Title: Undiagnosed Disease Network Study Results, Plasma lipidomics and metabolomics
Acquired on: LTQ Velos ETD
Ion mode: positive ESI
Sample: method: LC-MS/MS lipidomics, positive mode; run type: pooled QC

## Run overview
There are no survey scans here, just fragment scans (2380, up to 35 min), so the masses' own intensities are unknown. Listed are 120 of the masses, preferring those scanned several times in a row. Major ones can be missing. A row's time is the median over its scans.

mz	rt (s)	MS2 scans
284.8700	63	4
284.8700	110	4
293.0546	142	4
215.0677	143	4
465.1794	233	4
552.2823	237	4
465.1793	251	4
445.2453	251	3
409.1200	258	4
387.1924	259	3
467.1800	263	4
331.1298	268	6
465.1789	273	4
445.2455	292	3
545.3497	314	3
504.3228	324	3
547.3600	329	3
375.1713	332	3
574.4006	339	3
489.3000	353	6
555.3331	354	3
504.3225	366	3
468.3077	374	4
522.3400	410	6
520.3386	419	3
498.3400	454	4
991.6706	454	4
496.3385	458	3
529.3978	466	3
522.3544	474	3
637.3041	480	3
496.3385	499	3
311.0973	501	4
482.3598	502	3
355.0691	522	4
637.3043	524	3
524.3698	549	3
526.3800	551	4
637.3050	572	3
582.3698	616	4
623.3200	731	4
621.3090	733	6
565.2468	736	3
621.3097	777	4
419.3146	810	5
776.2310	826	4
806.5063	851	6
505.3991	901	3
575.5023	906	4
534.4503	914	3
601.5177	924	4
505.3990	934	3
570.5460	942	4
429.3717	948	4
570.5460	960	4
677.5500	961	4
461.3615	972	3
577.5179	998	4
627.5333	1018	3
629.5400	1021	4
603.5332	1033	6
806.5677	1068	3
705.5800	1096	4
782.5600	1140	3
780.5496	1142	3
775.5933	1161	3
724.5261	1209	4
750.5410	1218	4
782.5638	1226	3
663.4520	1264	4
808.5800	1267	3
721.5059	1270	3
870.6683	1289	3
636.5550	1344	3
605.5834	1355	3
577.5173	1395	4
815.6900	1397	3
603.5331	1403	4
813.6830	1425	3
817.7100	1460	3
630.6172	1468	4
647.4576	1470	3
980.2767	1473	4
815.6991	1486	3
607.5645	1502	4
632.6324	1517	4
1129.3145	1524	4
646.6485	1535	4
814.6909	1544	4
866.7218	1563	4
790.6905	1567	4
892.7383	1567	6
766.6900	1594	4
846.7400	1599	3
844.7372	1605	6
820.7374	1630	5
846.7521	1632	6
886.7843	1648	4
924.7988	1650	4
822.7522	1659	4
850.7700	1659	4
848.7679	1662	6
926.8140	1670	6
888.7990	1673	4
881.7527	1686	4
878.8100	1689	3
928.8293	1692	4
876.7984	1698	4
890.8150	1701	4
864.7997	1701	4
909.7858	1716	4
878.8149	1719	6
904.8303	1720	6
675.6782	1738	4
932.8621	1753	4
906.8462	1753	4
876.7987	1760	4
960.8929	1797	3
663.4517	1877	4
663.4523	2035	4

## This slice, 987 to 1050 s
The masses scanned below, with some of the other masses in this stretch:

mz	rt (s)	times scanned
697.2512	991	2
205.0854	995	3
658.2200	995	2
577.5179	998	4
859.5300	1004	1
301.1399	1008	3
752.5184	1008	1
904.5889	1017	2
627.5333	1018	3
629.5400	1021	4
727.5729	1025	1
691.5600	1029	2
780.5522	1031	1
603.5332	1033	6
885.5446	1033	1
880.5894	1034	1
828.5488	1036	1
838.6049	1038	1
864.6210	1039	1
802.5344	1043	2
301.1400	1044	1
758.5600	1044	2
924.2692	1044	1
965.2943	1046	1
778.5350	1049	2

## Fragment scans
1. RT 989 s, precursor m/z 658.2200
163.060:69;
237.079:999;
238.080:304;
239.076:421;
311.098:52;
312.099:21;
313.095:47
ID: Low-mass fragments fit 163.060 C6H11O5+. Tentative formulas, best first: C24H41N3O16P+, score 0.08. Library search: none.

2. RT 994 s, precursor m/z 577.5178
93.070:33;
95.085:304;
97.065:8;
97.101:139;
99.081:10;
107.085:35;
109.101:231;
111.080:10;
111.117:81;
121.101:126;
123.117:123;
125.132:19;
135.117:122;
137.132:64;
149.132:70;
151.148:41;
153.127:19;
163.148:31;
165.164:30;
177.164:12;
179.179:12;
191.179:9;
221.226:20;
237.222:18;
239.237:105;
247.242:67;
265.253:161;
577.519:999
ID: The ion is C37H69O4+. Likely class: Glycerolipids.
Peaks:
577.519: C37H69O4+ (precursor)
265.253: C18H33O+
247.242: C18H31+
239.237: C16H31O+
237.222: C16H29O+
221.226: C16H29+
179.179: C13H23+
165.164: C12H21+
163.148: C12H19+
153.127: C10H17O+
151.148: C11H19+
149.132: C11H17+
137.132: C10H17+
135.117: C10H15+
125.132: C9H17+
123.117: C9H15+
121.101: C9H13+
111.117: C8H15+
109.101: C8H13+
107.085: C8H11+
97.101: C7H13+
95.085: C7H11+
93.070: C7H9+

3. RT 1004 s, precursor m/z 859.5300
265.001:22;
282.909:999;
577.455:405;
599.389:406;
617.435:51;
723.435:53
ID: A weak lead: PI 34:1, C43H81O13P, [M+Na]+. This scan alone may not settle the call.

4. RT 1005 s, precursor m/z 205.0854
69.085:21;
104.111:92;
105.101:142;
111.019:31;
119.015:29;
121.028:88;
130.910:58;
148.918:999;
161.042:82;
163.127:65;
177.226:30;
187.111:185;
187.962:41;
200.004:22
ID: Tentative composition C12H13O3+. This scan alone may not settle the call. Some main peaks are unassigned, so the spectrum may be mixed.

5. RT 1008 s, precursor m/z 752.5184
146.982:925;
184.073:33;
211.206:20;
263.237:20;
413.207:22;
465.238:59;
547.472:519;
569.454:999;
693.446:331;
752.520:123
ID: Likely formula C40H76NO8P ([M+Na]+, ion C40H76NNaO8P+). Likely class: Glycerophospholipids.
Peaks:
752.520: C40H76NNaO8P+ (precursor)
693.446: C37H67NaO8P+
547.472: C35H63O4+
465.238: C23H39NaO6P+
146.982: C2H5NaO4P+

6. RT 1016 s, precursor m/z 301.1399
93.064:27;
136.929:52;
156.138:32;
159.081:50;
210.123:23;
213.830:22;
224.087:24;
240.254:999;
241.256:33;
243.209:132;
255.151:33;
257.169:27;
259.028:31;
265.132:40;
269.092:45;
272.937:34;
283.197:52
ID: Tentative composition C16H22NaO4+. This ion alone may not settle the call.

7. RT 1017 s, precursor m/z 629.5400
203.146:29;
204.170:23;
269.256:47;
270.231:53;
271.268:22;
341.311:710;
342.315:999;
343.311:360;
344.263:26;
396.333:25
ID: Tentative composition C41H71O4+. The selected precursor is its M+2 isotope peak.

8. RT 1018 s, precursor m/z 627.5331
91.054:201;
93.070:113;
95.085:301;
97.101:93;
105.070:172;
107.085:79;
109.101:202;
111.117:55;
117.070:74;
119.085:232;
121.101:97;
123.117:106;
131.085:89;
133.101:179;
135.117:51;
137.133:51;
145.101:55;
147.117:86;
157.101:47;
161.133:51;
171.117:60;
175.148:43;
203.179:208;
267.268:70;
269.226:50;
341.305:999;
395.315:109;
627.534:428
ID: Tentative composition C41H71O4+.
Peaks:
627.534: C41H71O4+ (precursor)
395.315: C24H43O4+
341.305: C21H41O3+
269.226: C20H29+
267.268: C18H35O+
203.179: C15H23+
175.148: C13H19+
171.117: C13H15+
161.133: C12H17+
157.101: C12H13+
147.117: C11H15+
145.101: C11H13+
137.133: C10H17+
135.117: C10H15+
133.101: C10H13+
131.085: C10H11+
123.117: C9H15+
121.101: C9H13+
119.085: C9H11+
117.070: C9H9+
111.117: C8H15+
109.101: C8H13+
107.085: C8H11+
105.070: C8H9+
97.101: C7H13+
95.085: C7H11+
93.070: C7H9+
91.054: C7H7+

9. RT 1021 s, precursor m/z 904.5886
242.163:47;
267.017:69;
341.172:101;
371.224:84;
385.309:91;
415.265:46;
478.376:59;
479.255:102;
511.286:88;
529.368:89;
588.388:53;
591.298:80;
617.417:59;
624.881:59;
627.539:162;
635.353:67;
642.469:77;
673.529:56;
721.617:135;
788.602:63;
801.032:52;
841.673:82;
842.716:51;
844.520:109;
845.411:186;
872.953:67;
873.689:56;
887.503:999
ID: Tentative composition C47H87NO13P+. Some main peaks are unassigned, so the spectrum may be mixed.

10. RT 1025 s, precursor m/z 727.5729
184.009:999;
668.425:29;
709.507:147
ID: Tentative composition C41H80N2O6P+. This scan alone may not settle the call. Some main peaks are unassigned, so the spectrum may be mixed.

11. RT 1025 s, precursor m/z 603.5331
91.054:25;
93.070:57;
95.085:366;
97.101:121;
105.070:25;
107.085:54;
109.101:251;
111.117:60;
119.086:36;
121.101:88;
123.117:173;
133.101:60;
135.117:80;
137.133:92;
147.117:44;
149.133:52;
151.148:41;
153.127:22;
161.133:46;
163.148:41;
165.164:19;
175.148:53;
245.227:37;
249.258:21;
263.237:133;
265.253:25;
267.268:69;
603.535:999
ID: Likely formula C39H72O5 ([M+H-H2O]+, ion C39H71O4+). Likely class: Glycerolipids.
Peaks:
603.535: C39H71O4+ (precursor)
267.268: C18H35O+
265.253: C18H33O+
263.237: C18H31O+
249.258: C18H33+
245.227: C18H29+
175.148: C13H19+
165.164: C12H21+
163.148: C12H19+
161.133: C12H17+
153.127: C10H17O+
151.148: C11H19+
149.133: C11H17+
147.117: C11H15+
137.133: C10H17+
135.117: C10H15+
133.101: C10H13+
123.117: C9H15+
121.101: C9H13+
119.086: C9H11+
111.117: C8H15+
109.101: C8H13+
107.085: C8H11+
105.070: C8H9+
97.101: C7H13+
95.085: C7H11+
93.070: C7H9+
91.054: C7H7+

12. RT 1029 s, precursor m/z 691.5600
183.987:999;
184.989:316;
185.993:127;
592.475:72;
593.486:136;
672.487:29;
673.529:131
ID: Likely inorganic or metal-containing ion. This scan alone may not settle the call.

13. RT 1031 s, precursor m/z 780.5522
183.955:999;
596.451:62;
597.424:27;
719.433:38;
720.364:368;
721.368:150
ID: Tentative composition C44H79NO8P+. Likely class: Glycerophospholipids.

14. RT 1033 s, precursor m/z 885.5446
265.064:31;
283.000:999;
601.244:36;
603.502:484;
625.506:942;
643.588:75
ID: Probably PI 36:2, C45H83O13P, as [M+Na]+.
Peaks:
643.588: C39H79O6+

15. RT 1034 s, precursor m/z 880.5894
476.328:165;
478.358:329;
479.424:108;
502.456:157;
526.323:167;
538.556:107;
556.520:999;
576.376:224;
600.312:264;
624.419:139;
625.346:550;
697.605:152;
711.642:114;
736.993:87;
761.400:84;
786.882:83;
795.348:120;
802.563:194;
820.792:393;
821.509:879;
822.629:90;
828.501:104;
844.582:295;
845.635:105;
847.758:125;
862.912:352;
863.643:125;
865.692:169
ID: Appears at about the same time as scan 14, and the two masses fit one molecule, C45H83O13P, as [M+Na]+ there and [M+NH4]+ here. The ion is then C45H87NO13P+.

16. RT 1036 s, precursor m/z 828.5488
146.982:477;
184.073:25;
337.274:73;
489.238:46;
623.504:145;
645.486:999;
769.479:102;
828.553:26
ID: Likely formula C46H80NO8P ([M+Na]+, ion C46H80NNaO8P+). Likely class: Glycerophospholipids.
Peaks:
828.553: C46H80NNaO8P+ (precursor)
769.479: C43H71NaO8P+
623.504: C41H67O4+
337.274: C21H37O3+
146.982: C2H5NaO4P+

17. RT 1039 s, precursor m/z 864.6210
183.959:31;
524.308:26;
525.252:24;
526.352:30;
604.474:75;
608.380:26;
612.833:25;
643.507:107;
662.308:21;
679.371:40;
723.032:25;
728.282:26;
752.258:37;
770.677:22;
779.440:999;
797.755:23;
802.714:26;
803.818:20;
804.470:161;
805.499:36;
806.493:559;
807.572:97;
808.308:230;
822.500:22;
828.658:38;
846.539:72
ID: Tentative composition C46H90NO11S+. This scan alone may not settle the call. Some main peaks are unassigned, so the spectrum may be mixed.

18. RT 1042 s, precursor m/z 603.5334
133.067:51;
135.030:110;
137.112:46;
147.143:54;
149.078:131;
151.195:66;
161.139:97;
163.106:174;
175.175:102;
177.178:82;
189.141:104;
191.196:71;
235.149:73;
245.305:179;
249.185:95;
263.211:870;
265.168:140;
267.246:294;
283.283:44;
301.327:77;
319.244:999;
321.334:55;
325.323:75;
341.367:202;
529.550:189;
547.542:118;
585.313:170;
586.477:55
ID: Tentative composition C39H71O4+. This scan alone may not settle the call. Some main peaks are unassigned, so the spectrum may be mixed.

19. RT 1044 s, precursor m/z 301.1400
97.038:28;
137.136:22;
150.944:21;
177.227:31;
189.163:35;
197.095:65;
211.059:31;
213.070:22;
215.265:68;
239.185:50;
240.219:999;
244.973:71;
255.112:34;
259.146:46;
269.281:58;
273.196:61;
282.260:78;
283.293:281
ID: The ion is C16H22NaO4+. This ion alone may not settle the call.

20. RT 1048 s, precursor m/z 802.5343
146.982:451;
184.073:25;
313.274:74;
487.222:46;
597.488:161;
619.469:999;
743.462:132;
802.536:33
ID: Likely formula C44H78NO8P ([M+Na]+, ion C44H78NNaO8P+). Likely class: Glycerophospholipids.
Peaks:
802.536: C44H78NNaO8P+ (precursor)
743.462: C41H69NaO8P+
597.488: C39H65O4+
487.222: C25H37NaO6P+
313.274: C19H37O3+
146.982: C2H5NaO4P+

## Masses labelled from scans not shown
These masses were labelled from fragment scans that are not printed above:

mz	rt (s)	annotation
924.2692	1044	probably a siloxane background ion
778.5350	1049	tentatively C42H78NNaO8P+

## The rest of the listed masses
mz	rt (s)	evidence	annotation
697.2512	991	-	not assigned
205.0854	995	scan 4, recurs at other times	tentatively C12H13O3+ (the spectrum may be mixed) (perhaps background, or a peak's tail)
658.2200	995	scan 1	not assigned
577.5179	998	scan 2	C37H69O4+
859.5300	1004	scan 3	tentatively PI 34:1, C43H81O13P [M+Na]+
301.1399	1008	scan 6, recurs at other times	tentatively C16H22NaO4+ (perhaps background, or a peak's tail)
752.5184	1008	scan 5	probably C40H76NO8P [M+Na]+
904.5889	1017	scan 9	tentatively C47H87NO13P+ (the spectrum may be mixed)
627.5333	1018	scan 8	tentatively C41H71O4+
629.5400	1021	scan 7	perhaps an isotope peak of C41H71O4+
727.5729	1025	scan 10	tentatively C41H80N2O6P+ (the spectrum may be mixed)
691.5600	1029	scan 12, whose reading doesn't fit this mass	not assigned
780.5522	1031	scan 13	tentatively C44H79NO8P+
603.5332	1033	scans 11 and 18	probably C39H72O5 [M+H-H2O]+
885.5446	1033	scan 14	likely PI 36:2, C45H83O13P [M+Na]+
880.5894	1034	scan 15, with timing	probably [M+NH4]+ of the molecule that gives 885.5446 (likely PI 36:2)
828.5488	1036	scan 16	probably C46H80NO8P [M+Na]+
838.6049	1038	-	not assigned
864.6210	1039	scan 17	tentatively C46H90NO11S+ (the spectrum may be mixed)
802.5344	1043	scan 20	probably C44H78NO8P [M+Na]+
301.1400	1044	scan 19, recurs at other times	probably C16H22NaO4+ (perhaps background, or a peak's tail)
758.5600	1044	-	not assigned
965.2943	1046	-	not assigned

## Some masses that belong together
- At 1033 s, 2 masses probably come from one molecule, likely PI 36:2 (C45H83O13P): 885.5446 [M+Na]+ and 880.5894 [M+NH4]+.